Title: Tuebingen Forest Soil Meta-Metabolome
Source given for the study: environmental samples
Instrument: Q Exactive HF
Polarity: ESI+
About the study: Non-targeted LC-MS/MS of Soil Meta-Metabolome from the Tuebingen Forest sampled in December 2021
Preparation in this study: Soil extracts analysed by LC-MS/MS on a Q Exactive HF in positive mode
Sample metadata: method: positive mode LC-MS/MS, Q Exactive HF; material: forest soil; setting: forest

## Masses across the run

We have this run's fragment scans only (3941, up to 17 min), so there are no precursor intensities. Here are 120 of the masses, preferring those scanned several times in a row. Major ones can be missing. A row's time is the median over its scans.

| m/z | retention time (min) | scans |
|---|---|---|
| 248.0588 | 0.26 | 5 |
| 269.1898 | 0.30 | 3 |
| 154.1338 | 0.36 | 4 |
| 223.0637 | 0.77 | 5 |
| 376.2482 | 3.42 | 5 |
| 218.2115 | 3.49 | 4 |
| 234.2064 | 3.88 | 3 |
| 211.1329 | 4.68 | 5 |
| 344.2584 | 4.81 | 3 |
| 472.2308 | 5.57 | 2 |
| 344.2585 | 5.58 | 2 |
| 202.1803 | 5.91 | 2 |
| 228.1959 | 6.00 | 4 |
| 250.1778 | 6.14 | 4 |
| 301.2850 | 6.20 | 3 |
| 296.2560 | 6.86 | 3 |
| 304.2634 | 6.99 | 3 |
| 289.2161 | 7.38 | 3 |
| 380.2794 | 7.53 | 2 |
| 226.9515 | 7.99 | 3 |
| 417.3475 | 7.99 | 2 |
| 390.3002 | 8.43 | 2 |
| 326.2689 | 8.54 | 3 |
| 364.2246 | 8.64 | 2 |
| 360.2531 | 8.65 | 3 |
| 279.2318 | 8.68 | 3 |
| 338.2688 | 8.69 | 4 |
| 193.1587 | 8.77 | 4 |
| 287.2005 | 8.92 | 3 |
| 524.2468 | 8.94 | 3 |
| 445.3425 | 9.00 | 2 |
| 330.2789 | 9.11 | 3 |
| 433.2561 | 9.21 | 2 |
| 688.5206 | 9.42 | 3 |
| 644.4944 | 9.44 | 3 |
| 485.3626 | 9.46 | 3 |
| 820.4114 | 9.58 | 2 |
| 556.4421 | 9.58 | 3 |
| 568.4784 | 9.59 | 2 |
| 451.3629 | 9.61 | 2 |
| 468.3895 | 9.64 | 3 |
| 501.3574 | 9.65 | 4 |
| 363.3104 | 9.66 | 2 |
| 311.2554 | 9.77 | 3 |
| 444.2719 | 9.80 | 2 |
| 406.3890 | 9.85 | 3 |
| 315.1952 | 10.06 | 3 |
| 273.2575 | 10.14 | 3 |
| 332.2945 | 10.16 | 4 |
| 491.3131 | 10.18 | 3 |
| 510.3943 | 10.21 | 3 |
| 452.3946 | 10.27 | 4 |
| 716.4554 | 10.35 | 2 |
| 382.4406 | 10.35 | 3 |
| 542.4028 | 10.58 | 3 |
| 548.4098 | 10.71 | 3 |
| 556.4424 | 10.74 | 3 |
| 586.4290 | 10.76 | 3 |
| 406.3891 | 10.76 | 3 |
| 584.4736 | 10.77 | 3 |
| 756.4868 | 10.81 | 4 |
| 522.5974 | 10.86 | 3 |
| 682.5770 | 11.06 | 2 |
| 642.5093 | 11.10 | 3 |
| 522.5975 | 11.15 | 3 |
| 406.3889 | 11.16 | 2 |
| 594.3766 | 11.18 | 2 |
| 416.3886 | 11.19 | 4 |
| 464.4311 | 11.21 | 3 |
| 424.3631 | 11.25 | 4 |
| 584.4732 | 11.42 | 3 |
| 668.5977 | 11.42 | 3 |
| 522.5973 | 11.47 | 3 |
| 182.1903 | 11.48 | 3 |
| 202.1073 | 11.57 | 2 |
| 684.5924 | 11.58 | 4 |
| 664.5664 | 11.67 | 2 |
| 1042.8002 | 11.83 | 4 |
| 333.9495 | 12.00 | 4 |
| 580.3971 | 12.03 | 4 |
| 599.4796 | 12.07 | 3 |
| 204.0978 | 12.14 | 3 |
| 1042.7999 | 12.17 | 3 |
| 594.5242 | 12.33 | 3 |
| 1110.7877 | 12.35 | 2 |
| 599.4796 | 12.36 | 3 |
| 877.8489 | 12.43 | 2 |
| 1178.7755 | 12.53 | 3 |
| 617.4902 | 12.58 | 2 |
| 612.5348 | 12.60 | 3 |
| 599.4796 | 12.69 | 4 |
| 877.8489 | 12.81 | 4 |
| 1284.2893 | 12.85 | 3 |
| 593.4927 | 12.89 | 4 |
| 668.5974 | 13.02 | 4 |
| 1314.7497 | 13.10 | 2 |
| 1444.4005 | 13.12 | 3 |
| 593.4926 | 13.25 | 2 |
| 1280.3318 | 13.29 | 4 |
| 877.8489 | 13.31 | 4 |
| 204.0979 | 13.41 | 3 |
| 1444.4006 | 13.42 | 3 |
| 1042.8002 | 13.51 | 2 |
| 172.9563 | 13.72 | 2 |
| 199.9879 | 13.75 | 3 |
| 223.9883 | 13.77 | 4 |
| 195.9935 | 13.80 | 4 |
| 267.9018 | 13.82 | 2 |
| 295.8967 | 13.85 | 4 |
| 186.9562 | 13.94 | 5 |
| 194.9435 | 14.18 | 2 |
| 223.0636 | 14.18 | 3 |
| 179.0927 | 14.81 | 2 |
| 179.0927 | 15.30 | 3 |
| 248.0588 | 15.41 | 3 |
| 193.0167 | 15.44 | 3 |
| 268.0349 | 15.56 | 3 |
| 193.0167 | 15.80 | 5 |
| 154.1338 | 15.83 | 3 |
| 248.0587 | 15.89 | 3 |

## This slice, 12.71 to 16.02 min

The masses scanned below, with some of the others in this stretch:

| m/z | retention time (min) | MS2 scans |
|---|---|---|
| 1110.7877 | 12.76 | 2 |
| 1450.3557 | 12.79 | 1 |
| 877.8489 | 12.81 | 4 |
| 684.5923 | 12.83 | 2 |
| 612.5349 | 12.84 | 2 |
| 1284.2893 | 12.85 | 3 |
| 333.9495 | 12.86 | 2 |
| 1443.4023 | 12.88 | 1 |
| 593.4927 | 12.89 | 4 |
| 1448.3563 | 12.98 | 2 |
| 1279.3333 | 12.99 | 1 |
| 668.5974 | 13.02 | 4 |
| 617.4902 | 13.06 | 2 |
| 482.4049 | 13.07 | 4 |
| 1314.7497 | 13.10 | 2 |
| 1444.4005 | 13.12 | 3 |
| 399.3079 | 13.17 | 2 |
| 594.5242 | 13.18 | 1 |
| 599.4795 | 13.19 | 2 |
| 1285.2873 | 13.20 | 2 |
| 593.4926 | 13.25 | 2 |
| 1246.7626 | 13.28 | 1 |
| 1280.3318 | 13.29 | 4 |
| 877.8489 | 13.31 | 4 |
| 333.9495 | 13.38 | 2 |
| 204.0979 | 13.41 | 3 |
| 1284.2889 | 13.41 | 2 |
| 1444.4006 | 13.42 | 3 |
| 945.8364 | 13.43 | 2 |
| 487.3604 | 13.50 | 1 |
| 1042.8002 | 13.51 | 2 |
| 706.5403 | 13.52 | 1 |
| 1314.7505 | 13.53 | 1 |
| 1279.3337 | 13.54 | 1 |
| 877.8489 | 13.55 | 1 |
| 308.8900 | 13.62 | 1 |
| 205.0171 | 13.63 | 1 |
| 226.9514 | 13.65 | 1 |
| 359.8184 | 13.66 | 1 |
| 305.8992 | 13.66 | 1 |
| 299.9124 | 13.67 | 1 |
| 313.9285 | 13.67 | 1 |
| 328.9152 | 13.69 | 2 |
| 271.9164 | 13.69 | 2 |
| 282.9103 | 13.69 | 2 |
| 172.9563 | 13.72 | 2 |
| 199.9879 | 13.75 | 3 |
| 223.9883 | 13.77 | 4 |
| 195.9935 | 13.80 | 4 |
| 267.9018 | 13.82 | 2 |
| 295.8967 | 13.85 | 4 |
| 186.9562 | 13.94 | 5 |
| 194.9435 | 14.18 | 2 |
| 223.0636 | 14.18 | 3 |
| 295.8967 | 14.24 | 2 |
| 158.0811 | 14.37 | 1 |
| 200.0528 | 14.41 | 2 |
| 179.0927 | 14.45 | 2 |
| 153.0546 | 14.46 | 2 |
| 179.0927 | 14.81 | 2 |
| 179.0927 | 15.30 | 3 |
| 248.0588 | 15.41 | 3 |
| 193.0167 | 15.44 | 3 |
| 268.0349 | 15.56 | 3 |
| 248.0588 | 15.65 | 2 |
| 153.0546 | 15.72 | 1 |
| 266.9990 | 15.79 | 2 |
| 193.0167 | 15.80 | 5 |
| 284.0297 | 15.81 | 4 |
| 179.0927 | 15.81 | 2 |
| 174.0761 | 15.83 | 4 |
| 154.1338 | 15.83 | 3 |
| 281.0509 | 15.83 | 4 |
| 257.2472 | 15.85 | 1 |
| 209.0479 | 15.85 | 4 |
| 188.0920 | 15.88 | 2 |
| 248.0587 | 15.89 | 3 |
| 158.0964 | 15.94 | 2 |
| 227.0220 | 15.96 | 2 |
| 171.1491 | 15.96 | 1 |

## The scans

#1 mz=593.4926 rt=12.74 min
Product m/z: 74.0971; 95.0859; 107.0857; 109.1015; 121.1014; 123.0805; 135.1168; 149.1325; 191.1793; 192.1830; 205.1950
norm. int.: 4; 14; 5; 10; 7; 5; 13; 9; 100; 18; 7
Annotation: Ranked ion formulas (unconfirmed): C40H65O3+ 0.83. If C40H65O3+: fragment formulas: 205.1950 C15H25+, 191.1793 C14H23+, 149.1325 C11H17+, 135.1168 C10H15+, 123.0805 C8H11O+, 121.1014 C9H13+, 109.1015 C8H13+, 107.0857 C8H11+, 95.0859 C7H11+. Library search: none.

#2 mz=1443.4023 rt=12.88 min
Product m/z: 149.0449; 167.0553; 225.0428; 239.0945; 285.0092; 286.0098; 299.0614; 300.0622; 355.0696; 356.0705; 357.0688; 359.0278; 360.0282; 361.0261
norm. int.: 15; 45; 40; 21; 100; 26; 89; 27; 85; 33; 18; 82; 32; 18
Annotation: Likely siloxane background ion.

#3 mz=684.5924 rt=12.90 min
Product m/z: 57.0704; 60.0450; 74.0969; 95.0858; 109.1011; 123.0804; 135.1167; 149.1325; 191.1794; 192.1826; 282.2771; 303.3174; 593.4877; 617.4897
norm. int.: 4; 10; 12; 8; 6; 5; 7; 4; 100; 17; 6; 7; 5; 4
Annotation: Ion C44H78NO4+, likely [M+NH4]+ of C44H74O4; structure open.
Peak formulas, by exact mass:
- 191.1794: C14H23+
- 135.1167: C10H15+
- 123.0804: C8H11O+
- 109.1011: C8H13+
- 95.0858: C7H11+
- 57.0704: C4H9+
Candidates for C44H74O4 [M+NH4]+, with the chance of each:
- CCCCCCCCCCCCCC(=O)OC1CCC2(C)C(CCC3(C)C2CC=C2C4C(C)C(C)CCC4(C(=O)O)CCC23C)C1(C)C: 0.17
- CCCCCCCCCCCCCC(=O)OC1CCC2(C)C(CCC3(C)C2CC=C2C4CC(C)(C)CCC4(C(=O)O)CCC23C)C1(C)C (in silico): 0.05
- other: 0.78

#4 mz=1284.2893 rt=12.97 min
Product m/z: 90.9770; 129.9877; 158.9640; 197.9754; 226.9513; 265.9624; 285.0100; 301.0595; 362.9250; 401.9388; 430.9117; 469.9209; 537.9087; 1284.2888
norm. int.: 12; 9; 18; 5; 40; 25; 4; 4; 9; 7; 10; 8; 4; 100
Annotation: No confident formula. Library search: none.

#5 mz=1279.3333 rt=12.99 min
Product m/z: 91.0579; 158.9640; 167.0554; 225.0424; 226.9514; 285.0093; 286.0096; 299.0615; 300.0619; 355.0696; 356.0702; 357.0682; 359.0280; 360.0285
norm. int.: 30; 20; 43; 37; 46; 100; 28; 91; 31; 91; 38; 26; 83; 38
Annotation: Likely siloxane background ion.

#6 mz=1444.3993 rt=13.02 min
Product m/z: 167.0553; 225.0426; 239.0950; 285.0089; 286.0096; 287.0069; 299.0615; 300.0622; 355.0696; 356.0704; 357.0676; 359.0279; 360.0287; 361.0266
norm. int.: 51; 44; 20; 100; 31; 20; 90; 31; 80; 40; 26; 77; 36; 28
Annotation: Likely siloxane background ion.

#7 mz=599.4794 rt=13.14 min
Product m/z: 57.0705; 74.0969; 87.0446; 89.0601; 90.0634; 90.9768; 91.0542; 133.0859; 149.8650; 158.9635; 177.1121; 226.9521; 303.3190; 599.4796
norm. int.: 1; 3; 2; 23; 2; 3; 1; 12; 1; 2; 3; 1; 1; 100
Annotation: Best ion formula, uncertain: C40H64NaO2+. This ion alone may not settle the call.
Peak formulas, by exact mass:
- 599.4796: precursor
- 91.0542: C7H7+
- 87.0446: C4H7O2+
- 57.0705: C4H9+

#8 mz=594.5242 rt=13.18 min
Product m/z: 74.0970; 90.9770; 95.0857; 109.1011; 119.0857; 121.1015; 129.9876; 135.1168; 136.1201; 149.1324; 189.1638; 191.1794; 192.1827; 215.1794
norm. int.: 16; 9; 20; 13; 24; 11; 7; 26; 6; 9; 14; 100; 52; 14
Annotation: Best ion formula, uncertain: C40H68NO2+.
Peak formulas, by exact mass:
- 215.1794: C16H23+
- 191.1794: C14H23+
- 189.1638: C14H21+
- 149.1324: C11H17+
- 135.1168: C10H15+
- 121.1015: C9H13+
- 119.0857: C9H11+
- 109.1011: C8H13+
- 95.0857: C7H11+

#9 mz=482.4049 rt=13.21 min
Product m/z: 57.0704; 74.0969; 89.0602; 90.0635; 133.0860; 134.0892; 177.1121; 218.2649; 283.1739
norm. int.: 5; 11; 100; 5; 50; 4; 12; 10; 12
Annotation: Ion C25H56NO7+, likely [M+NH4]+ of C25H52O7; structure open. Class: Organooxygen compounds.
Peak formulas, by exact mass:
- 57.0704: C4H9+
Candidates for C25H52O7 [M+NH4]+, with the chance of each:
- CCCCCCCCCCCCCOCCOCCOCCOCCOCCOCCO: 0.28
- CCCCCCCCCCCC(C)OCCOCCOCCOCCOCCOCCO (in silico): 0.06
- other: 0.66

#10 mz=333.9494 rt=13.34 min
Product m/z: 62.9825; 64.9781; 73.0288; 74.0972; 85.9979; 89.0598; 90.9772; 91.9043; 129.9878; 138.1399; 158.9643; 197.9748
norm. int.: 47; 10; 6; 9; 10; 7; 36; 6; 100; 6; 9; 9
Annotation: Likely inorganic or metal-containing ion.

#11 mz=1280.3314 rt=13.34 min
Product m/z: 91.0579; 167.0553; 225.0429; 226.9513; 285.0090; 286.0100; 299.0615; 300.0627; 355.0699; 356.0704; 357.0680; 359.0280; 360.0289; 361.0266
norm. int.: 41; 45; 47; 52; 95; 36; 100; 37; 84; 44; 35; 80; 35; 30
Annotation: Likely siloxane background ion.

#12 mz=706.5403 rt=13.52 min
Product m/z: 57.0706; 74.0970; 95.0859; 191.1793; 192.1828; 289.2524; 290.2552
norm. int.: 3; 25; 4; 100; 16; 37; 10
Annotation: Ranked ion formulas (unconfirmed): C45H72NO5+ 0.41. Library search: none.

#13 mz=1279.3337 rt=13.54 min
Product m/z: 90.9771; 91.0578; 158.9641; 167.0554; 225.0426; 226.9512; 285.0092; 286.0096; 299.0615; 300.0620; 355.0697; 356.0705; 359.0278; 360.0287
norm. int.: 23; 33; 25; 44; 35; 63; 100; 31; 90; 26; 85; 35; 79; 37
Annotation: Likely siloxane background ion.

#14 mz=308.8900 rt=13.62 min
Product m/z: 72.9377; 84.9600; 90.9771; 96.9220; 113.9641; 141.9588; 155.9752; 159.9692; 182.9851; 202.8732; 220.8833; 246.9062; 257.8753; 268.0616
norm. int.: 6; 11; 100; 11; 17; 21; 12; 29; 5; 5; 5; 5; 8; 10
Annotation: Likely inorganic or metal-containing ion.

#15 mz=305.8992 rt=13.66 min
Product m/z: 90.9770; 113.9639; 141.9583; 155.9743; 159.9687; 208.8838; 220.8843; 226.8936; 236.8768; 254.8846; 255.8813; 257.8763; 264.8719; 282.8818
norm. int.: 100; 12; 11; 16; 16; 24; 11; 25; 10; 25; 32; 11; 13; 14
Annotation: Likely inorganic or metal-containing ion.

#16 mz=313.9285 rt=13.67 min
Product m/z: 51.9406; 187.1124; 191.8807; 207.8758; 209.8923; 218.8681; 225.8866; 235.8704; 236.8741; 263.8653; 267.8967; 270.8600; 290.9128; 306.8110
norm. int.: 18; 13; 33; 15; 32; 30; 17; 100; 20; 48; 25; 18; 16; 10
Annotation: Likely inorganic or metal-containing ion.

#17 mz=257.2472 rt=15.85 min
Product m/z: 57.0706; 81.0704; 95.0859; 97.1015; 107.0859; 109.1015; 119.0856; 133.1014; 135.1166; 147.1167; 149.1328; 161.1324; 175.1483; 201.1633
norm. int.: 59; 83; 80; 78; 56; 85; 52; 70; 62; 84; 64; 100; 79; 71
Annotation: Best ion formula, uncertain: C16H33O2+.

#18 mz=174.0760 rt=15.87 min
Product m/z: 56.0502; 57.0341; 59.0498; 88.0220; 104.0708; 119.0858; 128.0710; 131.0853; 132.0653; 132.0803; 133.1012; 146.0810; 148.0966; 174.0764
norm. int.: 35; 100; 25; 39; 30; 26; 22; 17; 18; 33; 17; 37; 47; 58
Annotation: Composition C7H12NO4+; not identified further.

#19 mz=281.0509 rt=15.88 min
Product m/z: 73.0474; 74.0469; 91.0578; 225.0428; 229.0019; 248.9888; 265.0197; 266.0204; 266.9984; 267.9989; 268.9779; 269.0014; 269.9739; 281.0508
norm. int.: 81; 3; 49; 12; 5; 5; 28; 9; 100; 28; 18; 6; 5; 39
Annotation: Likely siloxane background ion.

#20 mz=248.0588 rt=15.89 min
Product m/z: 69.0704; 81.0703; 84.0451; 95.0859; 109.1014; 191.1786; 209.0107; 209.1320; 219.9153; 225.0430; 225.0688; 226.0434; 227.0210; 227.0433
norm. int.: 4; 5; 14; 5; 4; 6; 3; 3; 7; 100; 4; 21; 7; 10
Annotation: Likely siloxane background ion.

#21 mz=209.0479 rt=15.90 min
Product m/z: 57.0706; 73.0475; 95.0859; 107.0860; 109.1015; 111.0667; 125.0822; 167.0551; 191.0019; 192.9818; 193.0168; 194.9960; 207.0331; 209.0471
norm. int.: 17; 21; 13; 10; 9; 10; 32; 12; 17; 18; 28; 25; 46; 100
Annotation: Small ions: 111.0667 C4H7N4+. No confident formula. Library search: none.

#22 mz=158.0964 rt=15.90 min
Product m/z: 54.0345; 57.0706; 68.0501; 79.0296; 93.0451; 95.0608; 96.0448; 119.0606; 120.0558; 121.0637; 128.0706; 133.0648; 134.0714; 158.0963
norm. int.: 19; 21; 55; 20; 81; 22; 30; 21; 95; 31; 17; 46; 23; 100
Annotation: No confident formula. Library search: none.

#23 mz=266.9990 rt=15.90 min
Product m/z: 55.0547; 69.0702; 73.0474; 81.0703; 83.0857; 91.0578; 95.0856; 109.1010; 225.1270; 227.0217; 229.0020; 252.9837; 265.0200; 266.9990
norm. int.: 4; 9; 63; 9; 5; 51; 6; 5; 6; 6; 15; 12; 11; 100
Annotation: Small ions: 55.0547 C4H7+. No confident formula. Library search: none.

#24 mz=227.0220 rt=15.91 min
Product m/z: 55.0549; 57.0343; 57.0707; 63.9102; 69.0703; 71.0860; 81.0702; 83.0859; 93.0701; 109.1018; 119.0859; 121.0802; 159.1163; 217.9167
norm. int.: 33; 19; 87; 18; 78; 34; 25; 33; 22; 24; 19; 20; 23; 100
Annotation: Small ions: 71.0860 C5H11+, 69.0703 C5H9+. No confident formula. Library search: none.

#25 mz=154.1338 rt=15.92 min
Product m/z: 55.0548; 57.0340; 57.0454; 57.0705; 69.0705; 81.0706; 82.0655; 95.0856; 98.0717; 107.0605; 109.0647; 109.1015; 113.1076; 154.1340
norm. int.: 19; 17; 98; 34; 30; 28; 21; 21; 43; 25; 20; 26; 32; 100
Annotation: Best ion formula, uncertain: C8H16N3+.
Peak formulas, by exact mass:
- 154.1340: precursor
- 113.1076: C6H13N2+ (C2H3N lost)
- 98.0717: C4H8N3+ (C4H8 lost)
- 95.0856: C7H11+ (CH5N3 lost)
- 82.0655: C5H8N+ (C3H8N2 lost)
- 81.0706: C6H9+ (C2H7N3 lost)
- 69.0705: C5H9+ (C3H7N3 lost)
- 57.0705: C4H9+ (C4H7N3 lost)
- 57.0454: C2H5N2+ (C6H11N lost)
- 55.0548: C4H7+ (C4H9N3 lost)

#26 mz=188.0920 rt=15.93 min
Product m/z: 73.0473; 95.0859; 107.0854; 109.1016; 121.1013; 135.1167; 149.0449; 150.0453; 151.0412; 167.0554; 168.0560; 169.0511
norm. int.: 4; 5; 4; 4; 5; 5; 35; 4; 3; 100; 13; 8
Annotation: Likely siloxane background ion.

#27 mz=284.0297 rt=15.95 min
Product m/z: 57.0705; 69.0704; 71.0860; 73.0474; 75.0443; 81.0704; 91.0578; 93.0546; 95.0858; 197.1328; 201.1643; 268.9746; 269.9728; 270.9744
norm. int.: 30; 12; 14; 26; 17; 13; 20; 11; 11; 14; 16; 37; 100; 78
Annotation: Small ions: 93.0546 C3H9O3+, 81.0704 C6H9+, 75.0443 C3H7O2+, 71.0860 C5H11+, 69.0704 C5H9+. No confident formula. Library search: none.

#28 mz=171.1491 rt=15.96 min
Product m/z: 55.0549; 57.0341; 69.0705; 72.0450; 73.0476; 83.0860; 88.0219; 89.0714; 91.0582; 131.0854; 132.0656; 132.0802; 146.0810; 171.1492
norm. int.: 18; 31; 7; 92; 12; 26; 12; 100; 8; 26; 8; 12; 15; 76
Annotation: Ion C9H19N2O+, likely [M+H]+ of C9H18N2O; structure open.
Peak formulas, by exact mass:
- 171.1492: precursor
- 89.0714: C3H9N2O+ (C6H10 lost)
- 83.0860: C6H11+ (C3H8N2O lost)
- 72.0450: C3H6NO+ (C6H13N lost)
- 69.0705: C5H9+ (C4H10N2O lost)
- 57.0341: C3H5O+ (C6H14N2 lost)
- 55.0549: C4H7+ (C5H12N2O lost)

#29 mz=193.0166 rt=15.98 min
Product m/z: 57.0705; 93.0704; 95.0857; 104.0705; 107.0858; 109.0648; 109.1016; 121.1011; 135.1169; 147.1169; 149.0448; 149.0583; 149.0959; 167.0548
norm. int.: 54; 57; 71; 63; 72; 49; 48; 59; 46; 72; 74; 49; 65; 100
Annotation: No confident formula. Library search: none.

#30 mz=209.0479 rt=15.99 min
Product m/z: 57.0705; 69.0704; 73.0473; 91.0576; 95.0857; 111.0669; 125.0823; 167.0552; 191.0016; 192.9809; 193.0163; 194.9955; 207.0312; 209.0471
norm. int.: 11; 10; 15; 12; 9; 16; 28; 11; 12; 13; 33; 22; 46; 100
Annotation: Small ions: 111.0669 C4H7N4+, 69.0704 C5H9+. No confident formula. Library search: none.

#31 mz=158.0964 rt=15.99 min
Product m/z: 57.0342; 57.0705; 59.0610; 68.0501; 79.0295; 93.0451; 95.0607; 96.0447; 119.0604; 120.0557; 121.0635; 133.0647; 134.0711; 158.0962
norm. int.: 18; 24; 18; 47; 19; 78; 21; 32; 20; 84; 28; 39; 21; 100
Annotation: No confident formula. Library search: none.

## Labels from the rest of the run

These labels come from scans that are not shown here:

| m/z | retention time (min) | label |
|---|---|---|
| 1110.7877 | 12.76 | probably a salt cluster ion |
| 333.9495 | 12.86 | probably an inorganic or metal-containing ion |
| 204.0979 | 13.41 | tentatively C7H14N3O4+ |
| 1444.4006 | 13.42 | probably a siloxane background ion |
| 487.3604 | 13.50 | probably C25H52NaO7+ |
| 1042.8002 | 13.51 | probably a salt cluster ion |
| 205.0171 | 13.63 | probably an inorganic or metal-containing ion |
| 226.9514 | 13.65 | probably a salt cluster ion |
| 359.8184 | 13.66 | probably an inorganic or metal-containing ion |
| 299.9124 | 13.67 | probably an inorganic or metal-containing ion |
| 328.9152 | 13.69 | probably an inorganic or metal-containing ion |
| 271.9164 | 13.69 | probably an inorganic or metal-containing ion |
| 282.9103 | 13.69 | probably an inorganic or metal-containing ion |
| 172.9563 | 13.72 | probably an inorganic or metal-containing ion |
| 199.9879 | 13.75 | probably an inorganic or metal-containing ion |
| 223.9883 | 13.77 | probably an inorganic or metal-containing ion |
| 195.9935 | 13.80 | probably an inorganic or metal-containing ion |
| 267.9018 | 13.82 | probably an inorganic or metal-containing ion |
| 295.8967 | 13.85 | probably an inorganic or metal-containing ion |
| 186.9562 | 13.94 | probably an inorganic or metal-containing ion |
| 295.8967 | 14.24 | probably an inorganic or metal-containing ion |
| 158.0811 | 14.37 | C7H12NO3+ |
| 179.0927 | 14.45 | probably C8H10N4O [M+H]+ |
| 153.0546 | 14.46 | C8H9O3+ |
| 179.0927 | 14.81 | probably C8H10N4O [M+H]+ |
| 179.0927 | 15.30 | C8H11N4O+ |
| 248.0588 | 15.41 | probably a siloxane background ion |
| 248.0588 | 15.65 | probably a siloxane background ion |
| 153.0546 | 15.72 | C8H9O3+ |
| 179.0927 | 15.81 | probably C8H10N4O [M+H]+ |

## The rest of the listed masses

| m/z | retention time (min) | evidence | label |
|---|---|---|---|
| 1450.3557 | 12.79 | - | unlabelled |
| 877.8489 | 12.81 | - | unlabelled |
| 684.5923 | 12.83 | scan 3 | probably C44H74O4 [M+NH4]+ |
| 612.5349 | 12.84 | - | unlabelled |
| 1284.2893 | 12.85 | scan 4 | unlabelled |
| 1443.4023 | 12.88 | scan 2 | probably a siloxane background ion |
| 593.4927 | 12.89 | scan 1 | unlabelled |
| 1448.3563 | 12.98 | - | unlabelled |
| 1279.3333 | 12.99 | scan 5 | probably a siloxane background ion |
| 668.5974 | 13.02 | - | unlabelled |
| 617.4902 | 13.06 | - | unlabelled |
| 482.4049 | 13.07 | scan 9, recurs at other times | probably C25H52O7 [M+NH4]+ (perhaps background, or a peak's tail) |
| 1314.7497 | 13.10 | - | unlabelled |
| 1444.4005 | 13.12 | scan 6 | probably a siloxane background ion |
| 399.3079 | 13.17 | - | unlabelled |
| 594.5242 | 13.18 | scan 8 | tentatively C40H68NO2+ |
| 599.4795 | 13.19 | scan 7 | tentatively C40H64NaO2+ |
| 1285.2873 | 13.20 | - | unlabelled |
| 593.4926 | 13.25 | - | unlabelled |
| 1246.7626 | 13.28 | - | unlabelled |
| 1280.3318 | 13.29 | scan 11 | probably a siloxane background ion |
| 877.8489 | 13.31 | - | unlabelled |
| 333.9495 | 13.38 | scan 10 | probably an inorganic or metal-containing ion |
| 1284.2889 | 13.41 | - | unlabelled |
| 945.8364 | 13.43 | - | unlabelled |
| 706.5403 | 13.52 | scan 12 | unlabelled |
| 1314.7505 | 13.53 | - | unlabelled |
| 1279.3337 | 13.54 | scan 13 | probably a siloxane background ion |
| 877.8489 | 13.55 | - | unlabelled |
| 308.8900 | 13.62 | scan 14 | probably an inorganic or metal-containing ion |
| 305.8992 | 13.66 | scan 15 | probably an inorganic or metal-containing ion |
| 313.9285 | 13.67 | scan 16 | probably an inorganic or metal-containing ion |
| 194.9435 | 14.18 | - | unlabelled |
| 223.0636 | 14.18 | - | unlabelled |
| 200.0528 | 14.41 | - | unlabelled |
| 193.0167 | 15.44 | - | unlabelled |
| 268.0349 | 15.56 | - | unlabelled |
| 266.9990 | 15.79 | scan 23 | unlabelled |
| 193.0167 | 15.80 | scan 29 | unlabelled |
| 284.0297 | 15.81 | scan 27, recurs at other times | unlabelled (perhaps background, or a peak's tail) |
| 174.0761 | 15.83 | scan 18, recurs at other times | probably C7H12NO4+ (perhaps background, or a peak's tail) |
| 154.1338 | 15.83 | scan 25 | tentatively C8H16N3+ |
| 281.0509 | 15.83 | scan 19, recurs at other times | probably a siloxane background ion (perhaps background, or a peak's tail) |
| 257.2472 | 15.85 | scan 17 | tentatively C16H33O2+ |
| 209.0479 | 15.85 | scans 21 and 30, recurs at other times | unlabelled (perhaps background, or a peak's tail) |
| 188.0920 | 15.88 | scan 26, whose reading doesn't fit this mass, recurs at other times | unlabelled (perhaps background, or a peak's tail) |
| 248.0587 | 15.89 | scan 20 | probably a siloxane background ion |
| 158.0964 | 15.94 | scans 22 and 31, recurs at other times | unlabelled (perhaps background, or a peak's tail) |
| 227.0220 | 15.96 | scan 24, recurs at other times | unlabelled (perhaps background, or a peak's tail) |
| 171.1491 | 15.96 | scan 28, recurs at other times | probably C9H18N2O [M+H]+ (perhaps background, or a peak's tail) |